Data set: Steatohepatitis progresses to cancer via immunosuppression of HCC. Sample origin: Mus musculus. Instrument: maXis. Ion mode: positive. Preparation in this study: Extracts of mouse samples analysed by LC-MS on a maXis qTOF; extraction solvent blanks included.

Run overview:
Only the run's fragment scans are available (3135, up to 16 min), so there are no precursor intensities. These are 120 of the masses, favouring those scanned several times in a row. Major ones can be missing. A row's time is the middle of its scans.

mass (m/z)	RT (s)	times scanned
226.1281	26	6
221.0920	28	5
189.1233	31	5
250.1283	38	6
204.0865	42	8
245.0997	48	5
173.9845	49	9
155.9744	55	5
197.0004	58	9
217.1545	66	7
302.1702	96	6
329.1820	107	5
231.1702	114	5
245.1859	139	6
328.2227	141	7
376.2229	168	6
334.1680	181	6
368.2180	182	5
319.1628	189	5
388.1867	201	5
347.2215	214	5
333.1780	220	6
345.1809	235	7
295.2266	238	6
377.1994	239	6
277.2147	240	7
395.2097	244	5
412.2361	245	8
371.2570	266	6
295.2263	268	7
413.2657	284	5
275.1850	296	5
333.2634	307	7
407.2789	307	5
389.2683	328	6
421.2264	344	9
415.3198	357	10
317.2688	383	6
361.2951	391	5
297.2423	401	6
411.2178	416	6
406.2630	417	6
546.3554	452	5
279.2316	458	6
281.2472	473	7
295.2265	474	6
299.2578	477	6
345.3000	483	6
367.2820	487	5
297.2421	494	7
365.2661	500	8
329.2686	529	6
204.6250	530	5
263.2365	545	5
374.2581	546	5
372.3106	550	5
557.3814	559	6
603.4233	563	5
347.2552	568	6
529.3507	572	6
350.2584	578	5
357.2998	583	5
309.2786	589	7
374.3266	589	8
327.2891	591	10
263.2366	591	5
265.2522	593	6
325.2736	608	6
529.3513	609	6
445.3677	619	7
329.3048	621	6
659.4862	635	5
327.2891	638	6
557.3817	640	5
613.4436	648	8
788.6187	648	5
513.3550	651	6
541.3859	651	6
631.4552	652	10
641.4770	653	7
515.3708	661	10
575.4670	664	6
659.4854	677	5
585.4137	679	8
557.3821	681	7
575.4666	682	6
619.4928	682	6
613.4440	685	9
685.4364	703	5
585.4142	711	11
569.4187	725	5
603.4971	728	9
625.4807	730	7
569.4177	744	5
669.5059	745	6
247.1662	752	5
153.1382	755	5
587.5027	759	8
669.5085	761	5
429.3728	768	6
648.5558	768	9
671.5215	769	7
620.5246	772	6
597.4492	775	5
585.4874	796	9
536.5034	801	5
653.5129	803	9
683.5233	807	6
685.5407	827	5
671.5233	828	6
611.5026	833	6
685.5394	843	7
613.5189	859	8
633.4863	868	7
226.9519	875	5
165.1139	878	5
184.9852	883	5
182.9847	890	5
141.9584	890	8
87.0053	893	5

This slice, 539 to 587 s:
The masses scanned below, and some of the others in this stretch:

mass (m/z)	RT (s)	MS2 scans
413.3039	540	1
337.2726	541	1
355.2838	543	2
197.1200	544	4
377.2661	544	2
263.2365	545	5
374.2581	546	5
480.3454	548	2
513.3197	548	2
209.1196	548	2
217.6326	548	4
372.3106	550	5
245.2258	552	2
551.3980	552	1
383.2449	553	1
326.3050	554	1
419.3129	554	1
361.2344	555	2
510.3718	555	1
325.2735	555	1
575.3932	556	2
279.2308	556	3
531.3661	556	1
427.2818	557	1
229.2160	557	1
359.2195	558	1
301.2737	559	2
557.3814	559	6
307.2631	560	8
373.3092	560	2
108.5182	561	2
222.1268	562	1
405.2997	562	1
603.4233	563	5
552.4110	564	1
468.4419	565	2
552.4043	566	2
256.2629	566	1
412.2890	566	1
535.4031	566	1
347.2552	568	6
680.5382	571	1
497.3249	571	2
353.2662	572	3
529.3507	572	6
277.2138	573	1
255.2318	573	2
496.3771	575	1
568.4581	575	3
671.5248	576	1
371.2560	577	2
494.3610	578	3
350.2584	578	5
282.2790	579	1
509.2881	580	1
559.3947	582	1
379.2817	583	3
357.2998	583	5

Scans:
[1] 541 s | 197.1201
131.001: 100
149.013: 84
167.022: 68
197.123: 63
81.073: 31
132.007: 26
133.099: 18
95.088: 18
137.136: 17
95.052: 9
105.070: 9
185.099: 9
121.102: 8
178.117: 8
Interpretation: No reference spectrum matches. Formula: undetermined. Low-mass fragments fit 121.102 C9H13+.

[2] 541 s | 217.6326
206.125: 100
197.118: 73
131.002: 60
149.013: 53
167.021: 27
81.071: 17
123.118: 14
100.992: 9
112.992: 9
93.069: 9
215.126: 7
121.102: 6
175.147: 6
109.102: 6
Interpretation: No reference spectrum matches. Formula: undetermined.

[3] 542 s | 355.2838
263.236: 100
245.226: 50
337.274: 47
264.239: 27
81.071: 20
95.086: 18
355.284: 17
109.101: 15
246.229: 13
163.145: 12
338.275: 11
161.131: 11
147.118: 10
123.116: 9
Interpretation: Lipid MG 18:2 (C21H38O4, [M+H]+), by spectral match. Double-bond position and branching are not determined.
Assigned peaks: 95.086 C7H11+; 109.101 C8H13+; 147.118 C11H15+; 245.226 C18H29+; 263.236 C18H31O+; 337.274 C21H37O3+; 355.284 precursor

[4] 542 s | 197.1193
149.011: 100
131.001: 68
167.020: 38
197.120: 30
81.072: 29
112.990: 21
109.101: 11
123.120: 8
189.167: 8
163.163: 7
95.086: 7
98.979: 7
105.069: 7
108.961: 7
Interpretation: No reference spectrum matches. Formula: undetermined. Low-mass fragments fit 109.101 C8H13+, 95.086 C7H11+.

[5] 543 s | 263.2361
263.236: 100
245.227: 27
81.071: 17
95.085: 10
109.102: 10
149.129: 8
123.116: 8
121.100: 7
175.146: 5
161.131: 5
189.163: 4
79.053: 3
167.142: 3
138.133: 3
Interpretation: Ion formula C18H31O+; adduct and structure open. This scan alone may not settle the call.

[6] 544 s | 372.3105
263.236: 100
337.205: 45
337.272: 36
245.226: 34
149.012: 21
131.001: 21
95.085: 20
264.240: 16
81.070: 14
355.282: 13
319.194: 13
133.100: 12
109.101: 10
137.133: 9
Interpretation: Ion formula C21H42NO4+; adduct and structure open. This scan alone may not settle the call.

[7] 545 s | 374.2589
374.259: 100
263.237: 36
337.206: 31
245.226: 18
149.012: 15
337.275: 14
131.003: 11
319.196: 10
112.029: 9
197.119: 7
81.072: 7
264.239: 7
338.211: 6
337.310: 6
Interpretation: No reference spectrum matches. Formula: undetermined.

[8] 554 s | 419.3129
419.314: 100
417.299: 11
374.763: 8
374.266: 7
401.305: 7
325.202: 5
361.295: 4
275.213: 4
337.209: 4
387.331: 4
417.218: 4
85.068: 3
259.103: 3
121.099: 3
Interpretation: Best ion formula, uncertain: C24H44NaO4+.

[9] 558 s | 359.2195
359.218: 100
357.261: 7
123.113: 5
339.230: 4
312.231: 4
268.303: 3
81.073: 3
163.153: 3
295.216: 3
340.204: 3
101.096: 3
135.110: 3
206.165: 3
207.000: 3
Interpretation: Best ion formula, uncertain: C20H32NaO4+.

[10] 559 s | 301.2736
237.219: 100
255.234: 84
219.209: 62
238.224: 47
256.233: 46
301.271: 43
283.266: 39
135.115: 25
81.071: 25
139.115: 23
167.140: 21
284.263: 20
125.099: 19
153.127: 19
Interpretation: Best ion formula, uncertain: C18H37O3+.

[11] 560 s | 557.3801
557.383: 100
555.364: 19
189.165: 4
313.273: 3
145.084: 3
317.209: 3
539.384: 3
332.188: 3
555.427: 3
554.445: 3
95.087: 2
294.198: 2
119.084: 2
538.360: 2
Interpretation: Best ion formula, uncertain: C32H54NaO6+.

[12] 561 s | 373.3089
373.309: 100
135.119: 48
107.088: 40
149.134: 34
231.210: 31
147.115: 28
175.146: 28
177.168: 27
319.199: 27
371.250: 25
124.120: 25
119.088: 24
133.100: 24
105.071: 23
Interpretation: Best ion formula, uncertain: C25H41O2+. Some main peaks are unassigned, so the spectrum may be mixed.

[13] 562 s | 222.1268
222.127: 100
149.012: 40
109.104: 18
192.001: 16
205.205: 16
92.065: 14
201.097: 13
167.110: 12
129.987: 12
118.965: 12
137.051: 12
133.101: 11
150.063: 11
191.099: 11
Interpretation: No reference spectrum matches. Formula: undetermined. Low-mass fragments fit 133.101 C10H13+.

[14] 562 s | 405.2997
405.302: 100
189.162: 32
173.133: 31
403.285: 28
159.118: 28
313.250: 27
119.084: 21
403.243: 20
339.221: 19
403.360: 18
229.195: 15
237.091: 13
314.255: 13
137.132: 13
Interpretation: Best ion formula, uncertain: C25H41O4+.

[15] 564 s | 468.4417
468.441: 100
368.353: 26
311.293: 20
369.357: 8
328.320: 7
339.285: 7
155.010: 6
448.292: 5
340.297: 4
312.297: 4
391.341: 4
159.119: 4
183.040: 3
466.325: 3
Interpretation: Best ion formula, uncertain: C29H58NO3+. Estimated probability 0.90.
Assigned peaks: 311.293 C20H39O2+; 328.320 C20H42NO2+; 368.353 C23H46NO2+; 468.441 precursor

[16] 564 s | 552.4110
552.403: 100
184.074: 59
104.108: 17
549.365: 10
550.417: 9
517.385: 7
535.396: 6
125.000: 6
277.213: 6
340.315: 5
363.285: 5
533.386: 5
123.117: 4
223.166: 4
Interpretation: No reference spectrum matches. Formula: undetermined. Low-mass fragments fit 123.117 C9H15+, 104.108 C5H14NO+. Possible markers: 104.108 (choline).

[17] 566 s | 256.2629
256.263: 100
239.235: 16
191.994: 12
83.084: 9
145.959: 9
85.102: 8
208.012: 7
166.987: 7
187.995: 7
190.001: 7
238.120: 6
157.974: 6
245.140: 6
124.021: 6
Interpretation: Best ion formula, uncertain: C16H34NO+.

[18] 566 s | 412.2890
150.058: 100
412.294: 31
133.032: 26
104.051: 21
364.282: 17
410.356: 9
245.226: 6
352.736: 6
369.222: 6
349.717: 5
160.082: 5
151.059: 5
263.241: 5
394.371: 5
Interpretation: Probably FA 18:2 amide of methionine, C23H41NO3S, as [M+H]+. Estimated probability 0.75.
Assigned peaks: 133.032 C5H9O2S+; 150.058 C5H12NO2S+; 245.226 C18H29+

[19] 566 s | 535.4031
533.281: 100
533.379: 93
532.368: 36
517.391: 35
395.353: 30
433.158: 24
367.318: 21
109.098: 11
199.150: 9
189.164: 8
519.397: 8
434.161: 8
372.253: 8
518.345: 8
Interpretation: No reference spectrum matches. Formula: undetermined.

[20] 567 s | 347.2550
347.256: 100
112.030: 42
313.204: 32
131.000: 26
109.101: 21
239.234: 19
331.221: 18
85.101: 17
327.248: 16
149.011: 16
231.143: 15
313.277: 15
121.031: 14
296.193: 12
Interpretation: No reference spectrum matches. Formula: undetermined. Precursor loses HF to 327.248. Low-mass fragments fit 109.101 C8H13+, 85.101 C6H13+.

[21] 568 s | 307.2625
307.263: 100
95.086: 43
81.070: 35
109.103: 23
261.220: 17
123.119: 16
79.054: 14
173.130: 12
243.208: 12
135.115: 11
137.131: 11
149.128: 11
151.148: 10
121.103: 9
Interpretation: Ion formula C20H35O2+; adduct and structure open. This scan alone may not settle the call.

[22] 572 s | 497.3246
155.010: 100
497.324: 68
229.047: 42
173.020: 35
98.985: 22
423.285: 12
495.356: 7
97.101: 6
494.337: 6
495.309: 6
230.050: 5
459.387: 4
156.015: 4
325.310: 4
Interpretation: Probably LPG O-18:1, C24H49O8P, as [M+H]+. Estimated probability 0.88.
Assigned peaks: 97.101 C7H13+; 98.985 H4O4P+; 155.010 C3H8O5P+; 173.020 C3H10O6P+; 229.047 C6H14O7P+; 325.310 C21H41O2+; 497.324 precursor

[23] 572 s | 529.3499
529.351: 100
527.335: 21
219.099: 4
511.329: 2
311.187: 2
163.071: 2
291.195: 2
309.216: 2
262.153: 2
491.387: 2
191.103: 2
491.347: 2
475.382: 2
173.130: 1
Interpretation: Best ion formula, uncertain: C30H50NaO6+.

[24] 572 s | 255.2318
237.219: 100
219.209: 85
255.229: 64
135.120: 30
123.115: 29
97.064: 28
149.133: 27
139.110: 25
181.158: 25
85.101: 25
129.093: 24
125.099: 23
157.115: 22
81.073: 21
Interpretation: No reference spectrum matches. Formula: undetermined. Low-mass fragments fit 85.101 C6H13+.

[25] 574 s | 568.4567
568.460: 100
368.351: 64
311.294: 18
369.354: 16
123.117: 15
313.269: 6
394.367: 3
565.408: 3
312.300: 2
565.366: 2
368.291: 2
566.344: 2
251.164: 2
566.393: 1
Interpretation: C33H62NO6+; most likely C33H61NO6 as [M+H]+. No structure assigned. Estimated probability 0.82.
Assigned peaks: 123.117 C9H15+; 311.294 C20H39O2+; 368.351 C23H46NO2+; 394.367 C25H48NO2+; 568.460 precursor
Possible structures for C33H61NO6 [M+H]+ (probability): CCCCCCCCCCCCCCCCCC(=O)OCCN1C(C)(C)CC(OC(=O)CCC(=O)O)CC1(C)C (in silico) 0.21; something else 0.79

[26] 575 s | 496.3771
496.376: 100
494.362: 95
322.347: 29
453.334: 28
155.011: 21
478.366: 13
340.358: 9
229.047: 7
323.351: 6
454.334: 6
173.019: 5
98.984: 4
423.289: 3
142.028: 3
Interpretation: Ion formula C25H55NO6P+; adduct and structure open.

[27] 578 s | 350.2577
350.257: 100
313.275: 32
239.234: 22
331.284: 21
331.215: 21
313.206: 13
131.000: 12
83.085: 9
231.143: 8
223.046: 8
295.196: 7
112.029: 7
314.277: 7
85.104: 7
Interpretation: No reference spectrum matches. Formula: undetermined. Low-mass fragments fit 83.085 C6H11+.

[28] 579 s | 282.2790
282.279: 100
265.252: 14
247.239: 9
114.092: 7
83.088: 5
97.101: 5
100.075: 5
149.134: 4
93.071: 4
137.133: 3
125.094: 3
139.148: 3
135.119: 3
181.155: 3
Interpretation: C18H36NO+; most likely C18H35NO as [M+H]+. No structure assigned.

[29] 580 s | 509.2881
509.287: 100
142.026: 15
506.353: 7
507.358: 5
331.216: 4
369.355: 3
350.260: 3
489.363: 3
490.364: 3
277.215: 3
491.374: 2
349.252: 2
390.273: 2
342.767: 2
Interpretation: Best ion formula, uncertain: C29H42NaO6+. This scan alone may not settle the call.

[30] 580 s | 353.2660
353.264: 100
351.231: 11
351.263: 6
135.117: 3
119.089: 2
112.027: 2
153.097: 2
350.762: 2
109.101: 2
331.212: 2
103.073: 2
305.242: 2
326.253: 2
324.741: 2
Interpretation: Ion formula C19H38NaO4+; adduct and structure open. This ion alone may not settle the call.

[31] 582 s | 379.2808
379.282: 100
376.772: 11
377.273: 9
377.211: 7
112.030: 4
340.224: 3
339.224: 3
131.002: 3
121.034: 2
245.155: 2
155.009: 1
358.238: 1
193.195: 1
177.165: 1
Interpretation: Best ion formula, uncertain: C21H40NaO4+. This ion alone may not settle the call.

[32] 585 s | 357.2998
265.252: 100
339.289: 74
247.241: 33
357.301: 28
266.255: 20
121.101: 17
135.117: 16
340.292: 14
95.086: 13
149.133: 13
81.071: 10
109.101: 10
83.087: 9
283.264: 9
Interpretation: Lipid MG 18:1 (C21H40O4, [M+H]+), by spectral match.
Assigned peaks: 95.086 C7H11+; 109.101 C8H13+; 121.101 C9H13+; 135.117 C10H15+; 149.133 C11H17+; 247.241 C18H31+; 265.252 C18H33O+; 283.264 C18H35O2+; 339.289 C21H39O3+; 357.301 precursor

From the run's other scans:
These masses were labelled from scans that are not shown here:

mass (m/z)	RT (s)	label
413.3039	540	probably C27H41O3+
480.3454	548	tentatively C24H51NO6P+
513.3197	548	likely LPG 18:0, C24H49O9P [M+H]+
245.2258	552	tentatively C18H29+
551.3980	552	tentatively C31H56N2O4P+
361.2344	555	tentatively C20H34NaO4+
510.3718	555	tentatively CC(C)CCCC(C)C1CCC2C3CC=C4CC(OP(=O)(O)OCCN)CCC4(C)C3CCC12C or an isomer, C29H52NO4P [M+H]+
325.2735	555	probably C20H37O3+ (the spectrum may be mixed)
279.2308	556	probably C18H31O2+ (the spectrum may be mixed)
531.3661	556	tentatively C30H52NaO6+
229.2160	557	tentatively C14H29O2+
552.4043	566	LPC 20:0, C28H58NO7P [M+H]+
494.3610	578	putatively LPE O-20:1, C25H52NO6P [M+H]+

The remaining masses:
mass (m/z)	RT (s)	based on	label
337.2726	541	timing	probably [M+H-H2O]+ of the molecule that gives 355.2838 (putatively MG 18:2)
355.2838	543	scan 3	putatively MG 18:2, C21H38O4 [M+H]+
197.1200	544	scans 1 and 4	unknown
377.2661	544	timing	probably [M+Na]+ of the molecule that gives 355.2838 (putatively MG 18:2)
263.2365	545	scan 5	probably C18H31O+
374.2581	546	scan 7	unknown
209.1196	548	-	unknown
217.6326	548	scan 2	unknown
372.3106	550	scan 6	probably C21H42NO4+
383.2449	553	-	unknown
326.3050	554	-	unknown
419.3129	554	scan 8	tentatively C24H44NaO4+
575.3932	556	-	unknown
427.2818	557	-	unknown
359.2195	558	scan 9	tentatively C20H32NaO4+
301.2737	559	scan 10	tentatively C18H37O3+
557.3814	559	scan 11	tentatively C32H54NaO6+
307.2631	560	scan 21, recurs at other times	probably C20H35O2+ (perhaps background, or a peak's tail)
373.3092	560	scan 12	tentatively C25H41O2+ (the spectrum may be mixed)
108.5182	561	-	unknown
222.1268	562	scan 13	unknown
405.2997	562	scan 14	tentatively C25H41O4+
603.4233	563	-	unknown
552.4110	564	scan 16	unknown
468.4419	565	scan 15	tentatively C29H58NO3+
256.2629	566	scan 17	tentatively C16H34NO+
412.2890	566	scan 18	likely FA 18:2 amide of methionine, C23H41NO3S [M+H]+
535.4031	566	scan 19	unknown
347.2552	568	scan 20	unknown
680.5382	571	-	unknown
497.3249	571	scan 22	likely LPG O-18:1, C24H49O8P [M+H]+
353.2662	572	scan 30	probably C19H38NaO4+
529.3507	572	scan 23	tentatively C30H50NaO6+
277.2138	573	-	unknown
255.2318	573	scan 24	unknown
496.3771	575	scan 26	probably C25H55NO6P+
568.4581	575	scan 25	probably C33H61NO6 [M+H]+
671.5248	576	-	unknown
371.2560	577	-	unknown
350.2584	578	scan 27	unknown
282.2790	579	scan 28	probably C18H35NO [M+H]+
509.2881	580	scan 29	tentatively C29H42NaO6+
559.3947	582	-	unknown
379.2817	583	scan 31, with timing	probably [M+Na]+ of the molecule that gives 357.2998 (putatively MG 18:1)
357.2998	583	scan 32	putatively MG 18:1, C21H40O4 [M+H]+

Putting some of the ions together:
- At 543 s, 3 masses probably come from one molecule, putatively MG 18:2 (C21H38O4): 355.2838 [M+H]+, 377.2661 [M+Na]+ and 337.2726 [M+H-H2O]+.
- At 583 s, 2 masses probably come from one molecule, putatively MG 18:1 (C21H40O4): 357.2998 [M+H]+ and 379.2817 [M+Na]+.